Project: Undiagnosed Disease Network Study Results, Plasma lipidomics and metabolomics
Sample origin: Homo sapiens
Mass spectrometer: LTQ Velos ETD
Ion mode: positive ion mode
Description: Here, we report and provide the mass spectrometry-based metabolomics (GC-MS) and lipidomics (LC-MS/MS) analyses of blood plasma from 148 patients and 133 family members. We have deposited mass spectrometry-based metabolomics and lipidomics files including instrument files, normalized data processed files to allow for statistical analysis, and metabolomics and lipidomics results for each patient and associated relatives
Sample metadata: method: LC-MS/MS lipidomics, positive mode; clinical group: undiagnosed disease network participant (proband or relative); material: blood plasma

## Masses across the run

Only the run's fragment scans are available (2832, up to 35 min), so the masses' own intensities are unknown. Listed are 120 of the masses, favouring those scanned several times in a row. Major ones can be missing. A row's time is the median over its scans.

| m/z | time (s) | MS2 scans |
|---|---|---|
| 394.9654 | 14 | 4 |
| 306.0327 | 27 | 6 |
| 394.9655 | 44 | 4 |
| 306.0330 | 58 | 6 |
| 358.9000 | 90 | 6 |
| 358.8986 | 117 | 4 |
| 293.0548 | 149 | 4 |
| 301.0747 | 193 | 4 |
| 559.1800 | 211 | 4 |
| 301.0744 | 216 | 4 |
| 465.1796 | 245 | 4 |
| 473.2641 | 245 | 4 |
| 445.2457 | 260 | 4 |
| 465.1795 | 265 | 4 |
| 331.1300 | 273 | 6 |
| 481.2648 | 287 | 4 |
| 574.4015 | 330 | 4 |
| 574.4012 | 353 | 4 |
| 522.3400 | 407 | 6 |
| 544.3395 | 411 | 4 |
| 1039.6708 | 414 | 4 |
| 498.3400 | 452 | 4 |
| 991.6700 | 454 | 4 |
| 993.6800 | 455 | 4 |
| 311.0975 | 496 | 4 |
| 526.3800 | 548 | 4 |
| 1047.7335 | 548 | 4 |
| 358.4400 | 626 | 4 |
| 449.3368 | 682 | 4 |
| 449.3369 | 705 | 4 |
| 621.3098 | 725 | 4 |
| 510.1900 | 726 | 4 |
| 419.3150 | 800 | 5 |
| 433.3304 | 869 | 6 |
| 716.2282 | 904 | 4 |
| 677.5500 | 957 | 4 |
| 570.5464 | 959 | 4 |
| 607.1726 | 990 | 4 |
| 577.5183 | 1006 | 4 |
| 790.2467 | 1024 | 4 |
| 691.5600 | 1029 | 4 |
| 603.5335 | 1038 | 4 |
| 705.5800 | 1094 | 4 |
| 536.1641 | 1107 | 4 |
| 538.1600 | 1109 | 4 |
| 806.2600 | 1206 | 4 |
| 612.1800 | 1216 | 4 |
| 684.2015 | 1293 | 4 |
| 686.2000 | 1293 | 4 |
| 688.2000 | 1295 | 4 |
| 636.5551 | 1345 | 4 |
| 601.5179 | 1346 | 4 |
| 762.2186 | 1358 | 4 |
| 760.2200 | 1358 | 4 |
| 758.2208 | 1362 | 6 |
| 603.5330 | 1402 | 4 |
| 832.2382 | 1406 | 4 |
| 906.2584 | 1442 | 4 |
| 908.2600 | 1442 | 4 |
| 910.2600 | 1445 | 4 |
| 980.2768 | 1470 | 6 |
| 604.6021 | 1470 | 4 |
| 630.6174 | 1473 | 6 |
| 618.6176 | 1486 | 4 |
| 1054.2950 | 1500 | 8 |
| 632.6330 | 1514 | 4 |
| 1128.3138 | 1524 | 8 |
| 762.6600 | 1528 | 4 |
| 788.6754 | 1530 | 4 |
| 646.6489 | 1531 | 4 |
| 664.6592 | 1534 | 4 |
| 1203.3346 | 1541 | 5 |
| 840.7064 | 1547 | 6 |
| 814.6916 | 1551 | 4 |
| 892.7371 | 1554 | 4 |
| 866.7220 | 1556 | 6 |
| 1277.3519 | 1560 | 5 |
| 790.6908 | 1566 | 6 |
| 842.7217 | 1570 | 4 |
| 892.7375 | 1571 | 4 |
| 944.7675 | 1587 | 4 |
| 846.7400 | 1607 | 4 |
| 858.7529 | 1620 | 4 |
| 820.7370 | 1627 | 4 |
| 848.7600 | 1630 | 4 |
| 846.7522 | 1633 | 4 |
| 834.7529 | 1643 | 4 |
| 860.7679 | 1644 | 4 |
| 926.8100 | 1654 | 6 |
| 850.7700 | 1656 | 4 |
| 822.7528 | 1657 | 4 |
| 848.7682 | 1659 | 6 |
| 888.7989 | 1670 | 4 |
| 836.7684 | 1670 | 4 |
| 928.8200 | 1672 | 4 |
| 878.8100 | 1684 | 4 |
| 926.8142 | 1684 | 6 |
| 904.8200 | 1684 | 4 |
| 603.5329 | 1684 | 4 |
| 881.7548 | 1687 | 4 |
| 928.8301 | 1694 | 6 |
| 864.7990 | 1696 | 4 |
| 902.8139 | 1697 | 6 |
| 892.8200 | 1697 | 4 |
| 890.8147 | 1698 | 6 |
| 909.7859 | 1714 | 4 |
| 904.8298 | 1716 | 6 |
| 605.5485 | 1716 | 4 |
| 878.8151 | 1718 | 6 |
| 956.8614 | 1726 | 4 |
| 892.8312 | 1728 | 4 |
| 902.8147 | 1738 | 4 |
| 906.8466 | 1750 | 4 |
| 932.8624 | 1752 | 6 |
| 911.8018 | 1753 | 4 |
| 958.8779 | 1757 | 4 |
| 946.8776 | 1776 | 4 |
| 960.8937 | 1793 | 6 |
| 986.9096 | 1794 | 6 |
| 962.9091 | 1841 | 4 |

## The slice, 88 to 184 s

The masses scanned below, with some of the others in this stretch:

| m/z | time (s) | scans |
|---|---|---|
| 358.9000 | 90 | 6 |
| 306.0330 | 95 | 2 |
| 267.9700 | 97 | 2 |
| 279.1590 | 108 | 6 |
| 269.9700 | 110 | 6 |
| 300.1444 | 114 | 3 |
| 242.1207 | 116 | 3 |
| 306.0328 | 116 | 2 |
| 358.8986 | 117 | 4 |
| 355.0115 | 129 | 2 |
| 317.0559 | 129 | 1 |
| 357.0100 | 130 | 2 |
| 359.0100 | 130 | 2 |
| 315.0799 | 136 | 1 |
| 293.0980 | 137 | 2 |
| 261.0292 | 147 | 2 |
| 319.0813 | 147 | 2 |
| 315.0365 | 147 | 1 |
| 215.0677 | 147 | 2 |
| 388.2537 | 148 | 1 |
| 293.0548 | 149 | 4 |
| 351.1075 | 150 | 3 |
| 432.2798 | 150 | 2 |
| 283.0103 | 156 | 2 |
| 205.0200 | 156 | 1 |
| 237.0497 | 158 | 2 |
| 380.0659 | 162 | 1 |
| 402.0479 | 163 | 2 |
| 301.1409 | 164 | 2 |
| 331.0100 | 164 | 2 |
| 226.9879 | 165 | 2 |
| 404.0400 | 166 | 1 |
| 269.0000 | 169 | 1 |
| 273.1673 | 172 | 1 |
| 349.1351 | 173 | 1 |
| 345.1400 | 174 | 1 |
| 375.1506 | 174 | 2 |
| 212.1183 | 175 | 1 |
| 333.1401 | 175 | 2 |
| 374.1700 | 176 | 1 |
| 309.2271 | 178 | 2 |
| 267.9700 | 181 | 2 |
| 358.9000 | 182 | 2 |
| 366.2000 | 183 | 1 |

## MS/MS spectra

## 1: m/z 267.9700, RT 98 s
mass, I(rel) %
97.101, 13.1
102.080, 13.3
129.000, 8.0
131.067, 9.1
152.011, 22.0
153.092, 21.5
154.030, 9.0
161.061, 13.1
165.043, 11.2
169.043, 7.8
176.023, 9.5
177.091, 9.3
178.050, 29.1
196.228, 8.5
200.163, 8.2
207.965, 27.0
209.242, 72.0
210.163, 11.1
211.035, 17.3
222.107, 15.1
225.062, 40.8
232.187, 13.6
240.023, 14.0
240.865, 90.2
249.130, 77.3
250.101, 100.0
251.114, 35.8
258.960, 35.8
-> Likely inorganic or metal-containing ion. This scan alone may not settle the call.

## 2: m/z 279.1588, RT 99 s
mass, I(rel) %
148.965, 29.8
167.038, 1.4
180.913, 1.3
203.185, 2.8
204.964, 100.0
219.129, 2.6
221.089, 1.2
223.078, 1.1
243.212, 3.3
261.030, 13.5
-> Composition C16H23O4+; not identified further. This scan alone may not settle the call. Much of the strong signal is not assigned to this ion.

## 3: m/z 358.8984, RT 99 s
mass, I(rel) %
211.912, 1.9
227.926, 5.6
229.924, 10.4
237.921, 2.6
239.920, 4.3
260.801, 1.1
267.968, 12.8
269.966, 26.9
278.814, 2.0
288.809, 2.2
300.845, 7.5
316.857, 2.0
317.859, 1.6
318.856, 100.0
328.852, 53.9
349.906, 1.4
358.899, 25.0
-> Likely inorganic or metal-containing ion.

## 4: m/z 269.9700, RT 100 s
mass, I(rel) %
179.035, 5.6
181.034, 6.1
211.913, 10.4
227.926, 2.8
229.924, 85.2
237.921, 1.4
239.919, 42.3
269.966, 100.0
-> Likely inorganic or metal-containing ion.

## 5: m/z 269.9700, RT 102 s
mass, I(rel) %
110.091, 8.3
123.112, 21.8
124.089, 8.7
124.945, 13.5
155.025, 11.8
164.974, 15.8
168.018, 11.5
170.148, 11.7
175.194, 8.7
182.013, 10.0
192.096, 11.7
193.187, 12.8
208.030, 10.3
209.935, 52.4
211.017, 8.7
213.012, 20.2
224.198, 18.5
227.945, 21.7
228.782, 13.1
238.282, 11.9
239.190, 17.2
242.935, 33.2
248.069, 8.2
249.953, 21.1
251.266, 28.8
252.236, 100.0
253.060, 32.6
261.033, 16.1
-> Likely inorganic or metal-containing ion. This scan alone may not settle the call.

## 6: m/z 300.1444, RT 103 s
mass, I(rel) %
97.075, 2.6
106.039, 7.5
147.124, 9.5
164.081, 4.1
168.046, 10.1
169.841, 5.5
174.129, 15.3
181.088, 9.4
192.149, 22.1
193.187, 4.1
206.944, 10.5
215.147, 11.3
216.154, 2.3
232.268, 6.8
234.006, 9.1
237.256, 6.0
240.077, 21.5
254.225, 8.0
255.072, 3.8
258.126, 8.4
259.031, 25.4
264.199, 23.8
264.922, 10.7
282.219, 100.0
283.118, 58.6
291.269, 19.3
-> Precursor loses NH3 to 283.118. Fragments with one fitting formula: 147.124 C5H15N4O+.

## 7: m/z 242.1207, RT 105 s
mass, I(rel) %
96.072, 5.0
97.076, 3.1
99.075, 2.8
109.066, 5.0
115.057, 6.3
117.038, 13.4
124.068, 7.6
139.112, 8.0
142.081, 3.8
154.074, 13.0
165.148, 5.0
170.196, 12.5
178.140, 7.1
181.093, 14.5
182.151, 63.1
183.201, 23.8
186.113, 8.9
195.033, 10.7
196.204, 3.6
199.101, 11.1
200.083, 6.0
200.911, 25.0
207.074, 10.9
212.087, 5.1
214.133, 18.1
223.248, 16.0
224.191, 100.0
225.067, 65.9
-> Tentative composition C12H20NO2S+. This scan alone may not settle the call. Much of the strong signal is not assigned to this ion.

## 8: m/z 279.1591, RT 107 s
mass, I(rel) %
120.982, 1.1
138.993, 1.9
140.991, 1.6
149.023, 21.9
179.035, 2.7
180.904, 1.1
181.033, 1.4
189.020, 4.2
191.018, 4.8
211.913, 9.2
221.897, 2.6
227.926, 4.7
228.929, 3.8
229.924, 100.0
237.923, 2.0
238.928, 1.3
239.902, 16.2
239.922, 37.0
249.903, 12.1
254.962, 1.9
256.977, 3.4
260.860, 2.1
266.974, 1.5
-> Tentative composition C16H23O4+. Much of the strong signal is not assigned to this ion.

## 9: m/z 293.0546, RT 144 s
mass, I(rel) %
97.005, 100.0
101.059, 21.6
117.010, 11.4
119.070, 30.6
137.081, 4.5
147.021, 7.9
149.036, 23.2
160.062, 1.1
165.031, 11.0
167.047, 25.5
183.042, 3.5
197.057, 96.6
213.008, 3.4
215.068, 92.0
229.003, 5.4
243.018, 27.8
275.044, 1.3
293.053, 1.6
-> Likely inorganic or metal-containing ion. This scan alone may not settle the call.

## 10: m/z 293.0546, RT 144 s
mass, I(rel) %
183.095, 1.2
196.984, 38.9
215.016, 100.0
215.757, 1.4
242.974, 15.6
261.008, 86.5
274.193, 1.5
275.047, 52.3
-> Likely inorganic or metal-containing ion. This scan alone may not settle the call.

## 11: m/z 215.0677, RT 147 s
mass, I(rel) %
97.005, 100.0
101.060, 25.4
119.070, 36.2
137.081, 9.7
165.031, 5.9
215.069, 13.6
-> Tentative composition C6H16O6P+.
Peak formulas, by exact mass:
  215.069 C6H16O6P+ (precursor)
  165.031 C5H10O4P+
  119.070 C5H11O3+ loss of CH5O3P
  101.060 C5H9O2+
  97.005 CH6O3P+

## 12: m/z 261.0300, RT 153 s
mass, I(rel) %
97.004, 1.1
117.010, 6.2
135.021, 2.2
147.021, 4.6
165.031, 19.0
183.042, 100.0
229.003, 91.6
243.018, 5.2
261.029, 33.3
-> Likely metal adduct ion.

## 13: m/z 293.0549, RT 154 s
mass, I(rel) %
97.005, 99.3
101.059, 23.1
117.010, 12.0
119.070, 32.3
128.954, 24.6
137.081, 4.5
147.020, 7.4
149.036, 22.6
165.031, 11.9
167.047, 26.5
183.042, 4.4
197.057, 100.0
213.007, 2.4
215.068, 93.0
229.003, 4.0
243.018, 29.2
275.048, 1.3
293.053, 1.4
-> Likely inorganic or metal-containing ion. This scan alone may not settle the call.

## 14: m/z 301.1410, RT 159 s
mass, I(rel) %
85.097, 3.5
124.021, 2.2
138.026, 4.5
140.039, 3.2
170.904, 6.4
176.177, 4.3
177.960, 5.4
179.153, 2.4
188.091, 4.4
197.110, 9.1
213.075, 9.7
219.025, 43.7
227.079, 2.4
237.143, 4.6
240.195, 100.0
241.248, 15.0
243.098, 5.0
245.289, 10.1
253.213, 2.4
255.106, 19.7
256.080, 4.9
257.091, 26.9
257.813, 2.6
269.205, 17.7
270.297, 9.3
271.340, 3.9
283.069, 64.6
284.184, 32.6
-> Tentative composition C16H22NaO4+. This ion alone may not settle the call. Much of the strong signal is not assigned to this ion.

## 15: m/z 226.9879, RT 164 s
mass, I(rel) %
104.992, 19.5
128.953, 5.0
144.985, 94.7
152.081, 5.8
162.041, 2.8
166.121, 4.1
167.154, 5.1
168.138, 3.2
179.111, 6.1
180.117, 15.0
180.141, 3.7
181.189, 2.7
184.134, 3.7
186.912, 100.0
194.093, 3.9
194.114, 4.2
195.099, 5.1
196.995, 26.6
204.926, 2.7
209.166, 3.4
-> Reads as salt cluster ion (C4H7O5Na4+). This scan alone may not settle the call.

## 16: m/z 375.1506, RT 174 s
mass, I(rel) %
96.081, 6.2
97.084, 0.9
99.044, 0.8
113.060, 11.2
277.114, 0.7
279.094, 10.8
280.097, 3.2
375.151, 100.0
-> Fragments with one fitting formula: 113.060 C6H9O2+, 99.044 C5H7O2+, 96.081 C6H10N+.

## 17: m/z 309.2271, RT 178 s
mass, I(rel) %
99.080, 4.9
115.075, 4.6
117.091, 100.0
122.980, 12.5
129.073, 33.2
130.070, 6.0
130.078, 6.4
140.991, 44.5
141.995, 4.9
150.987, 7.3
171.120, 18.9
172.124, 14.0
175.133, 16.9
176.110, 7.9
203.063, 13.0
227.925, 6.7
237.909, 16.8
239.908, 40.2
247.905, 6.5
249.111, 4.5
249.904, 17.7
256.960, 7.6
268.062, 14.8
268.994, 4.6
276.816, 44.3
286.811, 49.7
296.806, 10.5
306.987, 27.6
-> Tentatively PPG (5), CC(O)COC(C)COC(C)COC(C)COC(C)CO or a related isomer (C15H32O6, [M+H]+). Much of the strong signal is not assigned to this ion.

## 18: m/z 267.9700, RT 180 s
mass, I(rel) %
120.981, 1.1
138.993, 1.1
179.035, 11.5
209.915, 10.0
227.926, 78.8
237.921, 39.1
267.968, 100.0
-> Likely inorganic or metal-containing ion.

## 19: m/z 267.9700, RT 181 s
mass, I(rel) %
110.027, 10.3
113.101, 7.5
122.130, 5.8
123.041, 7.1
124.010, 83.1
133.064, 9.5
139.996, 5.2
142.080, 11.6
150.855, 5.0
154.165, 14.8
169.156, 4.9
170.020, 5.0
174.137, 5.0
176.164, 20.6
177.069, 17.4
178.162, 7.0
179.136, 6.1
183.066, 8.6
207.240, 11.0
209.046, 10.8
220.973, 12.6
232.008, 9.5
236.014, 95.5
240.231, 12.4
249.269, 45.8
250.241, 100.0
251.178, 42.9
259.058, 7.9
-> Likely inorganic or metal-containing ion. This scan alone may not settle the call.

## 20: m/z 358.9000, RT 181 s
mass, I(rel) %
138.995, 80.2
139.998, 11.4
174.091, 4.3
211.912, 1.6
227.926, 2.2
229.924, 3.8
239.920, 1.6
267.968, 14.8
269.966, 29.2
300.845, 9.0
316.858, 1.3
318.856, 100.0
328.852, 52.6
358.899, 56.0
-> Likely inorganic or metal-containing ion.

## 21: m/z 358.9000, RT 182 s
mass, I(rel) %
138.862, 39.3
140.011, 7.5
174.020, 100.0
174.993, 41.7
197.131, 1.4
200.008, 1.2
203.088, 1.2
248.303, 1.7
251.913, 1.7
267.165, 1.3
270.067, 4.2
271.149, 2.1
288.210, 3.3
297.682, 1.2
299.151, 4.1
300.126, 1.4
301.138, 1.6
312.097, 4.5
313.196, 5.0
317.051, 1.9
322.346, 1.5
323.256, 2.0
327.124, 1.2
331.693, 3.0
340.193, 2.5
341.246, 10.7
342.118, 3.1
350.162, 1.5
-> Likely inorganic or metal-containing ion. This scan alone may not settle the call.

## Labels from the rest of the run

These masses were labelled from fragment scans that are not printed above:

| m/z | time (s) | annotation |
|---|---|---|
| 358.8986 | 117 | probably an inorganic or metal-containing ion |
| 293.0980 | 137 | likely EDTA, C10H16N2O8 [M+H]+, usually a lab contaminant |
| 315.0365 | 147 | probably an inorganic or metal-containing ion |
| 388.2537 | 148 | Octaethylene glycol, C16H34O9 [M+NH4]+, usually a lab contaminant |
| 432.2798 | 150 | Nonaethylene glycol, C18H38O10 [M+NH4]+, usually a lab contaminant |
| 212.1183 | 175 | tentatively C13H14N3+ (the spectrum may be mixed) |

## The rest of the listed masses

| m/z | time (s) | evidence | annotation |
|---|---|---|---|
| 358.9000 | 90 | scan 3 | probably an inorganic or metal-containing ion |
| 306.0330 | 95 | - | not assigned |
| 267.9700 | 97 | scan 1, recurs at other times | probably an inorganic or metal-containing ion (perhaps background, or a peak's tail) |
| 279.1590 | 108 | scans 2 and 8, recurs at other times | probably C16H23O4+ (the spectrum may be mixed) (perhaps background, or a peak's tail) |
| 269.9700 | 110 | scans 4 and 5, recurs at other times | probably an inorganic or metal-containing ion (perhaps background, or a peak's tail) |
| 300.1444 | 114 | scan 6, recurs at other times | not assigned (perhaps background, or a peak's tail) |
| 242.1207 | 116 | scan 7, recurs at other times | tentatively C12H20NO2S+ (the spectrum may be mixed) (perhaps background, or a peak's tail) |
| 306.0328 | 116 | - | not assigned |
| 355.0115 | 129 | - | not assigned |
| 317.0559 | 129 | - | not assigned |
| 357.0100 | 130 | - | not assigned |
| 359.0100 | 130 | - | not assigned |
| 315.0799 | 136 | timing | probably [M+Na]+ of the molecule that gives 293.0980 (likely EDTA), usually a lab contaminant |
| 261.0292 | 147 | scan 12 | probably a metal adduct ion |
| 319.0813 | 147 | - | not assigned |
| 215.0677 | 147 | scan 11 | tentatively C6H16O6P+ |
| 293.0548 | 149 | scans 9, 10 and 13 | probably an inorganic or metal-containing ion |
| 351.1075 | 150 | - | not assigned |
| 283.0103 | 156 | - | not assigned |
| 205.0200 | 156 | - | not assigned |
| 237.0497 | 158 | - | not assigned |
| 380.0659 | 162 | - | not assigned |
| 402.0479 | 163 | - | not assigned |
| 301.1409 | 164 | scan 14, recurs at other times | tentatively C16H22NaO4+ (the spectrum may be mixed) (perhaps background, or a peak's tail) |
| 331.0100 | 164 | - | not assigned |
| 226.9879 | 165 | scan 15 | probably a salt cluster ion |
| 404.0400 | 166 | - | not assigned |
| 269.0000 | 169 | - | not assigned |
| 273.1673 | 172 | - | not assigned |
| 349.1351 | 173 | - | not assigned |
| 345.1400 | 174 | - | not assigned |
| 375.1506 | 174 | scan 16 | not assigned |
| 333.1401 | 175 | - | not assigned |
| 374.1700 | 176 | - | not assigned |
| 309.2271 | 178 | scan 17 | tentatively PPG (5) or an isomer, C15H32O6 [M+H]+ (the spectrum may be mixed), usually a lab contaminant |
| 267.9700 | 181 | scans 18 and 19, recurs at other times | probably an inorganic or metal-containing ion (perhaps background, or a peak's tail) |
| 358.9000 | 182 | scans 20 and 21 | probably an inorganic or metal-containing ion |
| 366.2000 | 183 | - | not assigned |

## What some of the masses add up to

- At 137 s, 2 masses probably come from one molecule, likely EDTA (C10H16N2O8), usually a lab contaminant: 293.0980 [M+H]+ and 315.0799 [M+Na]+.